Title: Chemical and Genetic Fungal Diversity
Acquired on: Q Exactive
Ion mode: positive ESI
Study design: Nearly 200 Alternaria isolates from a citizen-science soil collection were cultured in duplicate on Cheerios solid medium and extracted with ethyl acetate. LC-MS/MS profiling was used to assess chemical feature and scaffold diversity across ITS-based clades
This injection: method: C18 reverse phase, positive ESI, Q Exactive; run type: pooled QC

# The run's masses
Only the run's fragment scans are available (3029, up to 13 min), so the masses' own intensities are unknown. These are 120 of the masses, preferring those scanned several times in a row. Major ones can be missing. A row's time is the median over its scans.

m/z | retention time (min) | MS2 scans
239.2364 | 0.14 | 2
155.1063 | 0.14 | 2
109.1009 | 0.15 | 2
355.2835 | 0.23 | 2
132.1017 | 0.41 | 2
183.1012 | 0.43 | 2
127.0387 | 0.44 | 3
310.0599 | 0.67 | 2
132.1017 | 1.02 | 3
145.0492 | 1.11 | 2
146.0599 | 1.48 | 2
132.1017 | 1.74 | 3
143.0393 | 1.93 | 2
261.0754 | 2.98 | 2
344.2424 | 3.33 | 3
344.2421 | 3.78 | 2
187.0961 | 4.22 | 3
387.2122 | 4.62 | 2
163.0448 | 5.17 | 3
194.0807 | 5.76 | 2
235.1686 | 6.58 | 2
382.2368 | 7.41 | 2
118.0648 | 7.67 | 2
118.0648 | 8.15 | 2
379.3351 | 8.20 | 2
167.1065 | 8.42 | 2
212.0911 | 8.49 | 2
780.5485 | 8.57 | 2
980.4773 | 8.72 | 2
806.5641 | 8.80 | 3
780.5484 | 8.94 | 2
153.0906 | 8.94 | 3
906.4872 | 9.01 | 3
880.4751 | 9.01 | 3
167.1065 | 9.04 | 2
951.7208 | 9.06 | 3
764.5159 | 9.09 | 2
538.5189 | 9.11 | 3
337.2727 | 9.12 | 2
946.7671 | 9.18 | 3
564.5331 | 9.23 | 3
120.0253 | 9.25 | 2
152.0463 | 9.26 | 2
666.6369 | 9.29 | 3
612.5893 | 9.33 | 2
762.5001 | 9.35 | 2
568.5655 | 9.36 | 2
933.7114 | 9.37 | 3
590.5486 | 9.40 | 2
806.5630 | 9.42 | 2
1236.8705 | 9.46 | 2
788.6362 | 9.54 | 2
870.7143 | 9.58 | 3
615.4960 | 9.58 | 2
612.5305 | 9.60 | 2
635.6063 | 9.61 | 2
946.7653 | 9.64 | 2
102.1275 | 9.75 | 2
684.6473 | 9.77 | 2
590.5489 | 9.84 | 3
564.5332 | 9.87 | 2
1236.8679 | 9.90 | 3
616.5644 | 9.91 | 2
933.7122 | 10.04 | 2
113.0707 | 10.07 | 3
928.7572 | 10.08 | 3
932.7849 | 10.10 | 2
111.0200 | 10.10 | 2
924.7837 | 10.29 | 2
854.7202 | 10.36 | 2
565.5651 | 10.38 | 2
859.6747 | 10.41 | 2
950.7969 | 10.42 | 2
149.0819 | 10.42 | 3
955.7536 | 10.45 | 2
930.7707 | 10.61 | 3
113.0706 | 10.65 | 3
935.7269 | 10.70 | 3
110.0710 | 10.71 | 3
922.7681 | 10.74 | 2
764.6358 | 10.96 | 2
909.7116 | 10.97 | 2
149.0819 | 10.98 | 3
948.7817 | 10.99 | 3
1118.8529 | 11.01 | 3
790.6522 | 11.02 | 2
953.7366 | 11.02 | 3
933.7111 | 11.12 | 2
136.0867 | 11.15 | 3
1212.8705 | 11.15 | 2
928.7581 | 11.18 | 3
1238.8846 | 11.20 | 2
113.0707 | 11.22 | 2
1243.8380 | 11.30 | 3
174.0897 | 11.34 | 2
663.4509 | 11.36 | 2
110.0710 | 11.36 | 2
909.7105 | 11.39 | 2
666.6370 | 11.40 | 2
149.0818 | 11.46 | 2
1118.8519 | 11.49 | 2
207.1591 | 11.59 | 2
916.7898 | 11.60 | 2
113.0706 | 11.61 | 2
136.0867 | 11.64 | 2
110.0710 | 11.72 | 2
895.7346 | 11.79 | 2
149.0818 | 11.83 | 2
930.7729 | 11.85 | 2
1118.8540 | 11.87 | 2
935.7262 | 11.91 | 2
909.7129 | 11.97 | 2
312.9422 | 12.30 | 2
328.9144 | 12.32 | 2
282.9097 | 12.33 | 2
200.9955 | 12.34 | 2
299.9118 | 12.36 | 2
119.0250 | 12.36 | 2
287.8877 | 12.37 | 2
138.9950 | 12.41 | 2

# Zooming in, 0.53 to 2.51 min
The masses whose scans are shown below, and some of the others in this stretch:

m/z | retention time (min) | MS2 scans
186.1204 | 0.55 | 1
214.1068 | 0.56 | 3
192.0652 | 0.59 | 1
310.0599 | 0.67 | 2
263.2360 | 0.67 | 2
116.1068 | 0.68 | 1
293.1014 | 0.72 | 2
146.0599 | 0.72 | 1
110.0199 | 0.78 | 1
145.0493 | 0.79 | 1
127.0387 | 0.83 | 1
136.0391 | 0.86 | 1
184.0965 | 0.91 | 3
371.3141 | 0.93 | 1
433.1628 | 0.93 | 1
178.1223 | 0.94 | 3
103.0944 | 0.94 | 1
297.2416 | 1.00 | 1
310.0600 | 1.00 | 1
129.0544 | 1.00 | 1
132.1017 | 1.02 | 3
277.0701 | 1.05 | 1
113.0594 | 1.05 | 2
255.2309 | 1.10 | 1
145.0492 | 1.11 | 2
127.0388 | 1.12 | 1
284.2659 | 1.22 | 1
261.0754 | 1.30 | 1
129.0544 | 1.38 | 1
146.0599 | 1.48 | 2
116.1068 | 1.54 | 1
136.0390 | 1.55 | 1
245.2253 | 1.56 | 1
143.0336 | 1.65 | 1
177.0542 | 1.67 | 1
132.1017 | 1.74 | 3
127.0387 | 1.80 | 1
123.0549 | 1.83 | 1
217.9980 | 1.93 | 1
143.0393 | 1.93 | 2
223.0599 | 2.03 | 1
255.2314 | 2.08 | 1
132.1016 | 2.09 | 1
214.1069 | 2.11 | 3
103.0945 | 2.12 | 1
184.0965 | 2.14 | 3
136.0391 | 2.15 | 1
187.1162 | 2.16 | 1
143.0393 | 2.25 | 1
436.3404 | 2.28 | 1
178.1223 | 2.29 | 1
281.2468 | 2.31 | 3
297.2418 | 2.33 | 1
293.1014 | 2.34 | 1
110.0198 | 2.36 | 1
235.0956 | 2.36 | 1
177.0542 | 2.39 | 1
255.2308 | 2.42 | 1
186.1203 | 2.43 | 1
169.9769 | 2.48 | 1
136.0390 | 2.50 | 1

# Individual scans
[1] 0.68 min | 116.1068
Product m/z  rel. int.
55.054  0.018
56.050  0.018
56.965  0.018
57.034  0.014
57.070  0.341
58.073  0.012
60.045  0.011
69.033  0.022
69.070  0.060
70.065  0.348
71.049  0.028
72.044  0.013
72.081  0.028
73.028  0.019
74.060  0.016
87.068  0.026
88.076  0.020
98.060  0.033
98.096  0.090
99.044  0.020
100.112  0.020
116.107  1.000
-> Composition C6H14NO+; not identified further. Estimated probability 1.00.
Peak formulas, by exact mass:
55.054 C4H7+ loss of C2H7NO
56.050 C3H6N+ loss of C3H8O
57.034 C3H5O+ loss of C3H9N
57.070 C4H9+ loss of C2H5NO
69.070 C5H9+ loss of CH5NO
70.065 C4H8N+ loss of C2H6O
71.049 C4H7O+ loss of C2H7N
72.081 C4H10N+ loss of C2H4O
74.060 C3H8NO+ loss of C3H6
88.076 C4H10NO+ loss of C2H4
98.096 C6H12N+ loss of H2O
116.107 C6H14NO+ (precursor)

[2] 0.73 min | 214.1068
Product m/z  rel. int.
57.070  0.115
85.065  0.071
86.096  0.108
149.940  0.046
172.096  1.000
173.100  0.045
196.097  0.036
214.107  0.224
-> Composition C10H16NO4+; not identified further. Estimated probability 1.00.
Peak formulas, by exact mass:
57.070 C4H9+
85.065 C5H9O+
86.096 C5H12N+
172.096 C8H14NO3+ loss of C2H2O
214.107 C10H16NO4+ (precursor)

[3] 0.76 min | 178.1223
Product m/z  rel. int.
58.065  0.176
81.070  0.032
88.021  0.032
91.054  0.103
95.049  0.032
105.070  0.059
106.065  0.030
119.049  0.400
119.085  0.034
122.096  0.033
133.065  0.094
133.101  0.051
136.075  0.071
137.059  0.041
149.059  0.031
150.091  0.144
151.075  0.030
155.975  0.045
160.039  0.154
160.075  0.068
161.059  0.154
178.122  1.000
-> Composition C11H16NO+; not identified further. Estimated probability 0.96.
Peak formulas, by exact mass:
58.065 C3H8N+
81.070 C6H9+ loss of C5H7NO
91.054 C7H7+ loss of C4H9NO
95.049 C6H7O+ loss of C5H9N
105.070 C8H9+ loss of C3H7NO
106.065 C7H8N+ loss of C4H8O
119.049 C8H7O+ loss of C3H9N
119.085 C9H11+ loss of C2H5NO
122.096 C8H12N+ loss of C3H4O
133.065 C9H9O+ loss of C2H7N
133.101 C10H13+ loss of CH3NO
136.075 C8H10NO+ loss of C3H6
150.091 C9H12NO+ loss of C2H4
178.122 C11H16NO+ (precursor)
Candidates for C11H16NO [M]+, with the chance of each:
(2-formylphenyl)methyl-trimethylazanium, C[N+](C)(C)Cc1ccccc1C=O (25%)
trimethyl(phenacyl)azanium, C[N+](C)(C)CC(=O)c1ccccc1 (4%)
(3-formylphenyl)methyl-trimethylazanium, C[N+](C)(C)Cc1cccc(C=O)c1 (3%)
none of these (68%)

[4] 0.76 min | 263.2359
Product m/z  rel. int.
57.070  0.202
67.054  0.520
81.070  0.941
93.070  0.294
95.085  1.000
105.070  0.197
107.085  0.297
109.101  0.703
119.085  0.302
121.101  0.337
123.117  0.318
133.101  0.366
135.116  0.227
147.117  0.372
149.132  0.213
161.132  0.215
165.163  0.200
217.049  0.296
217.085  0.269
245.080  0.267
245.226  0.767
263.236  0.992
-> Composition C18H31O+; not identified further. Estimated probability 1.00. Likely class: Fatty Acyls.
Peak formulas, by exact mass:
57.070 C4H9+
67.054 C5H7+
81.070 C6H9+
93.070 C7H9+
95.085 C7H11+
105.070 C8H9+
107.085 C8H11+
109.101 C8H13+
119.085 C9H11+
121.101 C9H13+
123.117 C9H15+
133.101 C10H13+
135.116 C10H15+
147.117 C11H15+
149.132 C11H17+
161.132 C12H17+
165.163 C12H21+ loss of C6H10O
245.226 C18H29+ loss of H2O
263.236 C18H31O+ (precursor)

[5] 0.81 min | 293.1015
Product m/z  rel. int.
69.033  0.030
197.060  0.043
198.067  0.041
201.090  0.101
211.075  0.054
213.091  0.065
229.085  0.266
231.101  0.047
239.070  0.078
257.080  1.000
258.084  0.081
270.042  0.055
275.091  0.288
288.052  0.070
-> Neutral formula C15H16O6 ([M+H]+); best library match Altenuene, SMILES COc1cc(O)c2c(c1)C1=CC(O)C(O)CC1(C)OC2=O.
Peak formulas, by exact mass:
69.033 C4H5O+
197.060 C13H9O2+
201.090 C13H13O2+ loss of C2H4O4
211.075 C14H11O2+
213.091 C14H13O2+ loss of CH4O4
229.085 C14H13O3+ loss of CH2O2 + H2O
231.101 C14H15O3+ loss of CH2O3
239.070 C15H11O3+ loss of 3 H2O
257.080 C15H13O4+ loss of 2 H2O
275.091 C15H15O5+ loss of H2O

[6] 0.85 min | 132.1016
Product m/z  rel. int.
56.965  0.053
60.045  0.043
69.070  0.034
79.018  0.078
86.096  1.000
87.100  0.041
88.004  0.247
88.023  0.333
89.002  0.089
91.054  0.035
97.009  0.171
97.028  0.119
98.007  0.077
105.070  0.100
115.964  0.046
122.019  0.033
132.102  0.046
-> Ion C6H14NO2+, likely [M+H]+ of C6H13NO2; structure open. Estimated probability 0.96.
Peak formulas, by exact mass:
60.045 C2H6NO+ loss of C4H8O
86.096 C5H12N+ loss of CH2O2
132.102 C6H14NO2+ (precursor)
Candidates for C6H13NO2 [M+H]+, with the chance of each:
Leucine, CC(C)CC(N)C(=O)O (49%)
Isoleucine, CCC(C)C(N)C(=O)O (8%)
Norleucine, CCCCC(N)C(=O)O (3%)
none of these (40%)

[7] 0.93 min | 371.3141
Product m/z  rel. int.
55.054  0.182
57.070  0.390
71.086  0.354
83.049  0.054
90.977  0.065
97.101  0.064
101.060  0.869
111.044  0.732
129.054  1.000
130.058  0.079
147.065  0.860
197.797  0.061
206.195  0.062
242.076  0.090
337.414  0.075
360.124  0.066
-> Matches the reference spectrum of Di(2-ethylhexyl) adipate. Formula C22H42O4, ion [M+H]+, structure CCCCC(CC)COC(=O)CCCCC(=O)OCC(CC)CCCC.
Peak formulas, by exact mass:
55.054 C4H7+
57.070 C4H9+
71.086 C5H11+
83.049 C5H7O+
101.060 C5H9O2+
111.044 C6H7O2+
129.054 C6H9O3+
147.065 C6H11O4+

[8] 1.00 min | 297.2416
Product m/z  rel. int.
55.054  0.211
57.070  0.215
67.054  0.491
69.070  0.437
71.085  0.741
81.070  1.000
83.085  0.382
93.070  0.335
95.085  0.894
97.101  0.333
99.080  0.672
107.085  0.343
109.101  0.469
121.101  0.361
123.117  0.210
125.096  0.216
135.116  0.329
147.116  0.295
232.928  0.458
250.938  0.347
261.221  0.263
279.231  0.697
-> Composition C18H33O3+; not identified further. Estimated probability 1.00.
Peak formulas, by exact mass:
55.054 C4H7+
57.070 C4H9+
67.054 C5H7+
69.070 C5H9+
71.085 C5H11+
81.070 C6H9+
83.085 C6H11+
93.070 C7H9+
95.085 C7H11+
97.101 C7H13+
99.080 C6H11O+
107.085 C8H11+
109.101 C8H13+
121.101 C9H13+
123.117 C9H15+
125.096 C8H13O+
135.116 C10H15+
147.116 C11H15+
261.221 C18H29O+ loss of 2 H2O
279.231 C18H31O2+ loss of H2O

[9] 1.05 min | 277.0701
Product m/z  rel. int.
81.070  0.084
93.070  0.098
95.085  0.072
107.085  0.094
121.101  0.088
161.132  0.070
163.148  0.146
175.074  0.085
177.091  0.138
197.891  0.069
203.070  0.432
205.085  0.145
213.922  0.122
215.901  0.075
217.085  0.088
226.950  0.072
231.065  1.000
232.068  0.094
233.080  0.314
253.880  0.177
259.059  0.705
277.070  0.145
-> Ion C14H13O6+, likely [M+H]+ of C14H12O6; structure open. Estimated probability 0.95.
Peak formulas, by exact mass:
81.070 C6H9+
93.070 C7H9+
175.074 C11H11O2+
177.091 C11H13O2+ loss of C3O4
203.070 C12H11O3+ loss of C2H2O3
205.085 C12H13O3+ loss of C2O3
231.065 C13H11O4+ loss of CH2O2
233.080 C13H13O4+ loss of CO2
259.059 C14H11O5+ loss of H2O
277.070 C14H13O6+ (precursor)

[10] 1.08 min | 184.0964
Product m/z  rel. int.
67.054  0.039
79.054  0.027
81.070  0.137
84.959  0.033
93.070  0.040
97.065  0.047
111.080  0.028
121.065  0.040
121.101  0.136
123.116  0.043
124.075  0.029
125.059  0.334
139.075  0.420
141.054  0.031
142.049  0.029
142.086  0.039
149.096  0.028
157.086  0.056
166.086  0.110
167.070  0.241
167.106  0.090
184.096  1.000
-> Ion C9H14NO3+, likely [M+H]+ of C9H13NO3; structure open. Estimated probability 0.93.
Peak formulas, by exact mass:
67.054 C5H7+
79.054 C6H7+
81.070 C6H9+
93.070 C7H9+ loss of C2H5NO3
97.065 C6H9O+ loss of C3H5NO2
111.080 C7H11O+ loss of C2H3NO2
121.065 C8H9O+ loss of CH5NO2
124.075 C7H10NO+ loss of C2H4O2
125.059 C7H9O2+ loss of C2H5NO
139.075 C8H11O2+ loss of CH3NO
141.054 C7H9O3+ loss of C2H5N
142.049 C6H8NO3+ loss of C3H6
142.086 C7H12NO2+ loss of C2H2O
157.086 C8H13O3+ loss of HCN
166.086 C9H12NO2+ loss of H2O
167.070 C9H11O3+ loss of NH3
184.096 C9H14NO3+ (precursor)
Candidates for C9H13NO3 [M+H]+, with the chance of each:
3-Aipta, CC(=O)C1=C(O)C(C(C)C)NC1=O (20%)
none of these (80%)

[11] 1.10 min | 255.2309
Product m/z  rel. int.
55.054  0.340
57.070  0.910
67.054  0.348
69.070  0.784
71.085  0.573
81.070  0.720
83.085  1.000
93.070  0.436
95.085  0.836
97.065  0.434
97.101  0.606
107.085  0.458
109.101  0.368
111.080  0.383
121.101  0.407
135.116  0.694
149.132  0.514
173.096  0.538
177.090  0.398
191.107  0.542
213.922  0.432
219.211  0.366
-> Composition C16H31O2+; not identified further. Estimated probability 1.00.
Peak formulas, by exact mass:
55.054 C4H7+
57.070 C4H9+
67.054 C5H7+
69.070 C5H9+
71.085 C5H11+
81.070 C6H9+
83.085 C6H11+
93.070 C7H9+
95.085 C7H11+
97.065 C6H9O+
97.101 C7H13+
107.085 C8H11+
109.101 C8H13+
111.080 C7H11O+
121.101 C9H13+
135.116 C10H15+
219.211 C16H27+ loss of 2 H2O

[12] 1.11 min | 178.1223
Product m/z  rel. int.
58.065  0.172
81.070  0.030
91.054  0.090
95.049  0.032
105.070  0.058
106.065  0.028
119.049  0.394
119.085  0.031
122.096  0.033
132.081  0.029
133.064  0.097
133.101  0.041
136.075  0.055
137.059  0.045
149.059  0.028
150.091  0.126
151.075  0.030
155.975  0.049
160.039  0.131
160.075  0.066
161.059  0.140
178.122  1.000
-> Composition C11H16NO+; not identified further. Estimated probability 0.96.
Peak formulas, by exact mass:
58.065 C3H8N+
81.070 C6H9+ loss of C5H7NO
91.054 C7H7+ loss of C4H9NO
95.049 C6H7O+ loss of C5H9N
105.070 C8H9+ loss of C3H7NO
106.065 C7H8N+ loss of C4H8O
119.049 C8H7O+ loss of C3H9N
119.085 C9H11+ loss of C2H5NO
122.096 C8H12N+ loss of C3H4O
132.081 C9H10N+ loss of C2H6O
133.064 C9H9O+ loss of C2H7N
133.101 C10H13+ loss of CH3NO
136.075 C8H10NO+ loss of C3H6
150.091 C9H12NO+ loss of C2H4
178.122 C11H16NO+ (precursor)
Candidates for C11H16NO [M]+, with the chance of each:
(2-formylphenyl)methyl-trimethylazanium, C[N+](C)(C)Cc1ccccc1C=O (25%)
trimethyl(phenacyl)azanium, C[N+](C)(C)CC(=O)c1ccccc1 (4%)
(3-formylphenyl)methyl-trimethylazanium, C[N+](C)(C)Cc1cccc(C=O)c1 (3%)
none of these (68%)

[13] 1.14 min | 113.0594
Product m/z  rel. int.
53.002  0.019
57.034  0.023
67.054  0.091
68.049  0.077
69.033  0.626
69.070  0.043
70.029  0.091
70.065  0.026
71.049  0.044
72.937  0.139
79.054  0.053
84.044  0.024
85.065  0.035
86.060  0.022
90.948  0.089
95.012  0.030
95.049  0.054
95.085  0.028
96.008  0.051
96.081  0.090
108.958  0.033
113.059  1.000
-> Composition C6H9O2+; not identified further. Estimated probability 1.00.
Peak formulas, by exact mass:
67.054 C5H7+ loss of CH2O2
69.033 C4H5O+ loss of C2H4O
69.070 C5H9+ loss of CO2
71.049 C4H7O+ loss of C2H2O
85.065 C5H9O+ loss of CO
95.049 C6H7O+ loss of H2O
113.059 C6H9O2+ (precursor)
Candidates for C6H10O3 [M+H-H2O]+, with the chance of each:
(Hydroxyethyl)methacrylate, C=C(C)C(=O)OCCO (14%)
none of these (86%)

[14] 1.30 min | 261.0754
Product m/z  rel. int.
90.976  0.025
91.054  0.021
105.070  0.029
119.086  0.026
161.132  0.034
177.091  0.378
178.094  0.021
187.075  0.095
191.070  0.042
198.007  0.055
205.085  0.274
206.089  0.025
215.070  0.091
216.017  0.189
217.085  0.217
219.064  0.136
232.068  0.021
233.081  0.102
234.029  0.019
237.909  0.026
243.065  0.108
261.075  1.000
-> Ion C14H13O5+, likely [M+H]+ of C14H12O5; structure open. Estimated probability 0.72.
Peak formulas, by exact mass:
91.054 C7H7+
105.070 C8H9+
177.091 C11H13O2+ loss of C3O3
187.075 C12H11O2+ loss of C2H2O3
191.070 C11H11O3+ loss of C3H2O2
205.085 C12H13O3+ loss of C2O2
215.070 C13H11O3+ loss of CH2O2
217.085 C13H13O3+ loss of CO2
219.064 C12H11O4+ loss of C2H2O
233.081 C13H13O4+ loss of CO
243.065 C14H11O4+ loss of H2O
261.075 C14H13O5+ (precursor)
Candidates for C14H12O5 [M+H]+, with the chance of each:
COc1cc(O)c2c(=O)oc3c(c2c1)C(=O)CC3C (6%)
1-deoxyrubralactone, COc1cc(O)c2c(=O)oc3c(c2c1)C(C)CC3=O (6%)
6-hydroxy-2,3,8-trimethyl-4-oxochromene-5,7-dicarbaldehyde, Cc1oc2c(C)c(C=O)c(O)c(C=O)c2c(=O)c1C (4%)
none of these (84%)

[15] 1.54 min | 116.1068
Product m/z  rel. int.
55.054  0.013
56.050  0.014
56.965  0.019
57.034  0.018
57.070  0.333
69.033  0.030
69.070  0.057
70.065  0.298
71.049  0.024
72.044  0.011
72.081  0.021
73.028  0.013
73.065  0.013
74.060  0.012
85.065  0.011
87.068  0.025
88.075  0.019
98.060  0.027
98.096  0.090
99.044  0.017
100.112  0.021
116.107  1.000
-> Composition C6H14NO+; not identified further. Estimated probability 1.00.
Peak formulas, by exact mass:
56.050 C3H6N+ loss of C3H8O
57.034 C3H5O+ loss of C3H9N
57.070 C4H9+ loss of C2H5NO
69.070 C5H9+ loss of CH5NO
70.065 C4H8N+ loss of C2H6O
71.049 C4H7O+ loss of C2H7N
72.081 C4H10N+ loss of C2H4O
88.075 C4H10NO+ loss of C2H4
98.096 C6H12N+ loss of H2O
116.107 C6H14NO+ (precursor)

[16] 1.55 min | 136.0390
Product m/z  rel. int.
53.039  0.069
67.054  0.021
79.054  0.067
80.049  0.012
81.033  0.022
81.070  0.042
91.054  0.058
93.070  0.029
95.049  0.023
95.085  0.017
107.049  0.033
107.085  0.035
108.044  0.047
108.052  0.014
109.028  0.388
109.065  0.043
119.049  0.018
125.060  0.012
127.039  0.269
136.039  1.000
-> Composition C7H6NO2+; not identified further. Estimated probability 0.98.
Peak formulas, by exact mass:
53.039 C4H5+ loss of C3HNO2
81.033 C5H5O+ loss of C2HNO
108.044 C6H6NO+ loss of CO
109.028 C6H5O2+ loss of HCN
136.039 C7H6NO2+ (precursor)

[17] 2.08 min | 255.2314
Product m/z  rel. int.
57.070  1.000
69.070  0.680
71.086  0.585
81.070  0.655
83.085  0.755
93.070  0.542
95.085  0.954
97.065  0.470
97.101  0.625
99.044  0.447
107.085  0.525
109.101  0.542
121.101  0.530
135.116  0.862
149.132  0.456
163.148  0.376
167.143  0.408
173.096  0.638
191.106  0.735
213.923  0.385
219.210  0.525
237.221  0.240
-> Composition C16H31O2+; not identified further. Estimated probability 1.00.
Peak formulas, by exact mass:
57.070 C4H9+
69.070 C5H9+
71.086 C5H11+
81.070 C6H9+
83.085 C6H11+
93.070 C7H9+
95.085 C7H11+
97.065 C6H9O+
97.101 C7H13+
99.044 C5H7O2+
107.085 C8H11+
109.101 C8H13+
121.101 C9H13+
135.116 C10H15+
167.143 C11H19O+ loss of C5H12O
219.210 C16H27+ loss of 2 H2O
237.221 C16H29O+ loss of H2O

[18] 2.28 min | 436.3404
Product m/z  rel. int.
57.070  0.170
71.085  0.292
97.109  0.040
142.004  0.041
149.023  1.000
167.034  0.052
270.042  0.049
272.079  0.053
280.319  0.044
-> Ion C26H46NO4+, likely [M+NH4]+ of C26H42O4; structure open. Estimated probability 0.91. Likely class: Benzene and substituted derivatives.
Peak formulas, by exact mass:
57.070 C4H9+
71.085 C5H11+
149.023 C8H5O3+
167.034 C8H7O4+
Candidates for C26H42O4 [M+NH4]+, with the chance of each:
Dinonyl phthalate, CCCCCCCCCOC(=O)c1ccccc1C(=O)OCCCCCCCCC (11%)
Octyl decyl phthalate, CCCCCCCCCCOC(=O)c1ccccc1C(=O)OCCCCCCCC (5%)
1-O-heptyl 2-O-undecyl benzene-1,2-dicarboxylate, CCCCCCCCCCCOC(=O)c1ccccc1C(=O)OCCCCCCC (4%)
bis(2-ethylheptyl) benzene-1,2-dicarboxylate, CCCCCC(CC)COC(=O)c1ccccc1C(=O)OCC(CC)CCCCC (3%)
none of these (77%)

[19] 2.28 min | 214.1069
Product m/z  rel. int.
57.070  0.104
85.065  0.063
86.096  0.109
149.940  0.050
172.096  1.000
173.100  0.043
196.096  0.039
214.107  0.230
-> Composition C10H16NO4+; not identified further. Estimated probability 1.00.
Peak formulas, by exact mass:
57.070 C4H9+
85.065 C5H9O+
86.096 C5H12N+
172.096 C8H14NO3+ loss of C2H2O
214.107 C10H16NO4+ (precursor)

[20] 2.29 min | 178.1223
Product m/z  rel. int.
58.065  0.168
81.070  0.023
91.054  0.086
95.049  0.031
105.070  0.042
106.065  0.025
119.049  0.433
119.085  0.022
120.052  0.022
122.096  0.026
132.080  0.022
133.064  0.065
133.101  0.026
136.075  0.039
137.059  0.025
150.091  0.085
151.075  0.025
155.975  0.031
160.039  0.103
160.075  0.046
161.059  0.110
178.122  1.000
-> Composition C11H16NO+; not identified further. Estimated probability 0.96.
Peak formulas, by exact mass:
58.065 C3H8N+
81.070 C6H9+ loss of C5H7NO
91.054 C7H7+ loss of C4H9NO
95.049 C6H7O+ loss of C5H9N
105.070 C8H9+ loss of C3H7NO
106.065 C7H8N+ loss of C4H8O
119.049 C8H7O+ loss of C3H9N
119.085 C9H11+ loss of C2H5NO
122.096 C8H12N+ loss of C3H4O
132.080 C9H10N+ loss of C2H6O
133.064 C9H9O+ loss of C2H7N
133.101 C10H13+ loss of CH3NO
136.075 C8H10NO+ loss of C3H6
150.091 C9H12NO+ loss of C2H4
178.122 C11H16NO+ (precursor)
Candidates for C11H16NO [M]+, with the chance of each:
(2-formylphenyl)methyl-trimethylazanium, C[N+](C)(C)Cc1ccccc1C=O (25%)
trimethyl(phenacyl)azanium, C[N+](C)(C)CC(=O)c1ccccc1 (4%)
(3-formylphenyl)methyl-trimethylazanium, C[N+](C)(C)Cc1cccc(C=O)c1 (3%)
none of these (68%)

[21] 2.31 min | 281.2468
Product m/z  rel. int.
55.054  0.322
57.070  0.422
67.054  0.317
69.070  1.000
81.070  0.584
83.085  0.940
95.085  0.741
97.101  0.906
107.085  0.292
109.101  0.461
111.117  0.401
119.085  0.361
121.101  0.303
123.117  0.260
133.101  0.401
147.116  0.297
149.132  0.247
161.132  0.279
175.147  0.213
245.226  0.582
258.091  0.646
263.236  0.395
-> Composition C18H33O2+; not identified further. Estimated probability 1.00.
Peak formulas, by exact mass:
55.054 C4H7+
57.070 C4H9+
67.054 C5H7+
69.070 C5H9+
81.070 C6H9+
83.085 C6H11+
95.085 C7H11+
97.101 C7H13+
107.085 C8H11+
109.101 C8H13+
111.117 C8H15+
119.085 C9H11+
121.101 C9H13+
123.117 C9H15+
133.101 C10H13+
147.116 C11H15+
149.132 C11H17+
245.226 C18H29+ loss of 2 H2O
263.236 C18H31O+ loss of H2O

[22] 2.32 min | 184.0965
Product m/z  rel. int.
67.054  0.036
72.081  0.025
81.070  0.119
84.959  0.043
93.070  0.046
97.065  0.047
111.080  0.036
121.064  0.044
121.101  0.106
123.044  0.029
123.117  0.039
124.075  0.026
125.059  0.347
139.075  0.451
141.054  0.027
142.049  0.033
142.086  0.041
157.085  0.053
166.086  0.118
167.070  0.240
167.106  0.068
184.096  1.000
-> Composition C9H14NO3+; not identified further. Estimated probability 1.00.
Peak formulas, by exact mass:
67.054 C5H7+
72.081 C4H10N+
81.070 C6H9+
93.070 C7H9+ loss of C2H5NO3
97.065 C6H9O+ loss of C3H5NO2
111.080 C7H11O+ loss of C2H3NO2
121.064 C8H9O+ loss of CH5NO2
123.044 C7H7O2+ loss of C2H7NO
124.075 C7H10NO+ loss of C2H4O2
125.059 C7H9O2+ loss of C2H5NO
139.075 C8H11O2+ loss of CH3NO
141.054 C7H9O3+ loss of C2H5N
142.049 C6H8NO3+ loss of C3H6
142.086 C7H12NO2+ loss of C2H2O
157.085 C8H13O3+ loss of HCN
166.086 C9H12NO2+ loss of H2O
167.070 C9H11O3+ loss of NH3
184.096 C9H14NO3+ (precursor)

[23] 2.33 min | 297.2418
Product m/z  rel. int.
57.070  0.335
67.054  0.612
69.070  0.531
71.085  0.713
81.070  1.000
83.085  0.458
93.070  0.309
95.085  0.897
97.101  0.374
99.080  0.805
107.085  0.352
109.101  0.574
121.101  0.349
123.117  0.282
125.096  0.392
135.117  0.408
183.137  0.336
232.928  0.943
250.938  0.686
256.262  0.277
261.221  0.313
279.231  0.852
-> Composition C18H33O3+; not identified further. Estimated probability 0.97.
Peak formulas, by exact mass:
57.070 C4H9+
67.054 C5H7+
69.070 C5H9+
71.085 C5H11+
81.070 C6H9+
83.085 C6H11+
93.070 C7H9+
95.085 C7H11+
97.101 C7H13+
99.080 C6H11O+
107.085 C8H11+
109.101 C8H13+
121.101 C9H13+
123.117 C9H15+
125.096 C8H13O+
135.117 C10H15+
183.137 C11H19O2+
261.221 C18H29O+ loss of 2 H2O
279.231 C18H31O2+ loss of H2O

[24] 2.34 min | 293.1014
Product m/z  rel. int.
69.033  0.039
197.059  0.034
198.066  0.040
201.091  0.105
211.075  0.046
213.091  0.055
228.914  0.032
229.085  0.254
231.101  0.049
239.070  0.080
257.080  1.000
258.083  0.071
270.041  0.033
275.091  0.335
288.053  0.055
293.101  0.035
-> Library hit: Altenuene; C15H16O6; [M+H]+; COc1cc(O)c2c(c1)C1=CC(O)C(O)CC1(C)OC2=O. Stereochemistry is not determined.
Peak formulas, by exact mass:
69.033 C4H5O+
201.091 C13H13O2+ loss of C2H4O4
211.075 C14H11O2+
213.091 C14H13O2+ loss of CH4O4
229.085 C14H13O3+ loss of CH2O2 + H2O
231.101 C14H15O3+ loss of CH2O3
239.070 C15H11O3+ loss of 3 H2O
257.080 C15H13O4+ loss of 2 H2O
275.091 C15H15O5+ loss of H2O
293.101 C15H17O6+ (precursor)

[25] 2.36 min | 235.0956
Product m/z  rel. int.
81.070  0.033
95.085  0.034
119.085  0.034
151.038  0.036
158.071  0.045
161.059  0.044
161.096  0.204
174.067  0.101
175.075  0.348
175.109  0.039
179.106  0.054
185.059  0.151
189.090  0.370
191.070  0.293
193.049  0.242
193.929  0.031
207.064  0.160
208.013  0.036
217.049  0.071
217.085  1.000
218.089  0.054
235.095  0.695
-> Ion C13H15O4+, likely [M+H]+ of C13H14O4; structure open. Estimated probability 0.83.
Peak formulas, by exact mass:
161.059 C10H9O2+ loss of C3H6O2
161.096 C11H13O+ loss of C2H2O3
174.067 C11H10O2+•
175.075 C11H11O2+ loss of C2H4O2
179.106 C11H15O2+ loss of C2O2
185.059 C12H9O2+
189.090 C12H13O2+ loss of CH2O2
191.070 C11H11O3+ loss of C2H4O
193.049 C10H9O4+ loss of C3H6
207.064 C11H11O4+ loss of C2H4
217.085 C13H13O3+ loss of H2O
235.095 C13H15O4+ (precursor)

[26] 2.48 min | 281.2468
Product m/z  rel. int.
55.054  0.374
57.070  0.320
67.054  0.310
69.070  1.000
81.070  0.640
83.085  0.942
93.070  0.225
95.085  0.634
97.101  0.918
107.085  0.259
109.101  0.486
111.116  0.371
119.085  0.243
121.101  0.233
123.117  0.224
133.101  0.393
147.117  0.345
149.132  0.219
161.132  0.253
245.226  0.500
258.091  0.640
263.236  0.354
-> Composition C18H33O2+; not identified further. Estimated probability 1.00.
Peak formulas, by exact mass:
55.054 C4H7+
57.070 C4H9+
67.054 C5H7+
69.070 C5H9+
81.070 C6H9+
83.085 C6H11+
93.070 C7H9+
95.085 C7H11+
97.101 C7H13+
107.085 C8H11+
109.101 C8H13+
111.116 C8H15+
119.085 C9H11+
121.101 C9H13+
123.117 C9H15+
133.101 C10H13+
147.117 C11H15+
149.132 C11H17+
245.226 C18H29+ loss of 2 H2O
263.236 C18H31O+ loss of H2O

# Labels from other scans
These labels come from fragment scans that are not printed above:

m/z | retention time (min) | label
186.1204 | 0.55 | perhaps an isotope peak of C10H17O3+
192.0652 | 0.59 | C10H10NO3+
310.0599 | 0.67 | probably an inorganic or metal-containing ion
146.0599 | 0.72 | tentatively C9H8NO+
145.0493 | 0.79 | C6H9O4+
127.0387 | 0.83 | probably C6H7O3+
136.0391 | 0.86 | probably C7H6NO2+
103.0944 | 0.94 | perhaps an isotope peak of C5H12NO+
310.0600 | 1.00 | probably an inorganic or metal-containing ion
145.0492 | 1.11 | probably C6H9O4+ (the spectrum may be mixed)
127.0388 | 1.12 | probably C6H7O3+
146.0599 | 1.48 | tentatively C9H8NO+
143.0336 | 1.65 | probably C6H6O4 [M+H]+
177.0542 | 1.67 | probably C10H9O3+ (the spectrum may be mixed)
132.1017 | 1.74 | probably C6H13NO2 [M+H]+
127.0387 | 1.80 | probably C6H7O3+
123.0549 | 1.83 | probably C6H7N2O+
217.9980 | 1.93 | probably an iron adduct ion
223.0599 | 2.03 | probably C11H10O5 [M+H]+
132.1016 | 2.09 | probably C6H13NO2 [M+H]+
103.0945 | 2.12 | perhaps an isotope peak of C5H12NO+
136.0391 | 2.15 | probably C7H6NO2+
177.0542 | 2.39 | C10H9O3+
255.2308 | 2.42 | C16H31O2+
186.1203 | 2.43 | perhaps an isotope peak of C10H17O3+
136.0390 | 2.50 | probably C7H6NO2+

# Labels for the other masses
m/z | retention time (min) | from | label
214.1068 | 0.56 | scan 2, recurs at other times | C10H16NO4+ (perhaps background, or a peak's tail)
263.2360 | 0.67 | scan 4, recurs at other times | C18H31O+ (perhaps background, or a peak's tail)
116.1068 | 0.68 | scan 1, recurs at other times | C6H14NO+ (perhaps background, or a peak's tail)
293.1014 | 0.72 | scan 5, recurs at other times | putatively Altenuene, C15H16O6 [M+H]+ (perhaps background, or a peak's tail)
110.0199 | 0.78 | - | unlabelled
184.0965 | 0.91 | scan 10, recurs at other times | probably C9H13NO3 [M+H]+ (perhaps background, or a peak's tail)
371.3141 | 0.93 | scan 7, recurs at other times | putatively Di(2-ethylhexyl) adipate, C22H42O4 [M+H]+, usually a lab contaminant (perhaps background, or a peak's tail)
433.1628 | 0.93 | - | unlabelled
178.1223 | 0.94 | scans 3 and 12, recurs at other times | C11H16NO+ (perhaps background, or a peak's tail)
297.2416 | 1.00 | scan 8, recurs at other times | C18H33O3+ (perhaps background, or a peak's tail)
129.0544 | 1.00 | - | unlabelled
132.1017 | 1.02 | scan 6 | probably C6H13NO2 [M+H]+
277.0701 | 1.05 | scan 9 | probably C14H12O6 [M+H]+
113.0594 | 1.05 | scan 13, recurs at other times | C6H9O2+ (perhaps background, or a peak's tail)
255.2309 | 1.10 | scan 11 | C16H31O2+
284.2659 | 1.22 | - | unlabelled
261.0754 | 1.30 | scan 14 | probably C14H12O5 [M+H]+
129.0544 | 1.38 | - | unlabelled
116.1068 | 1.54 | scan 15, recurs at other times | C6H14NO+ (perhaps background, or a peak's tail)
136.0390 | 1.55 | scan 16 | C7H6NO2+
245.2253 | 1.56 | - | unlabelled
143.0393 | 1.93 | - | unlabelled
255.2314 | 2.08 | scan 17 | C16H31O2+
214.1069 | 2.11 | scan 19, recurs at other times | C10H16NO4+ (perhaps background, or a peak's tail)
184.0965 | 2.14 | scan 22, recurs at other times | C9H14NO3+ (perhaps background, or a peak's tail)
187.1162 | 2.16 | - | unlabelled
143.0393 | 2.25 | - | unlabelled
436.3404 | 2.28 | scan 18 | probably C26H42O4 [M+NH4]+
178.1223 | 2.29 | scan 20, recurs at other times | C11H16NO+ (perhaps background, or a peak's tail)
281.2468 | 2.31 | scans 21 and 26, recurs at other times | C18H33O2+ (perhaps background, or a peak's tail)
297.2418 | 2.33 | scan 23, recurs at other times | C18H33O3+ (perhaps background, or a peak's tail)
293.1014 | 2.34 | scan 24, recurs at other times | putatively Altenuene, C15H16O6 [M+H]+ (perhaps background, or a peak's tail)
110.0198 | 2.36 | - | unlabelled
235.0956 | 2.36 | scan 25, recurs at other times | probably C13H14O4 [M+H]+ (perhaps background, or a peak's tail)
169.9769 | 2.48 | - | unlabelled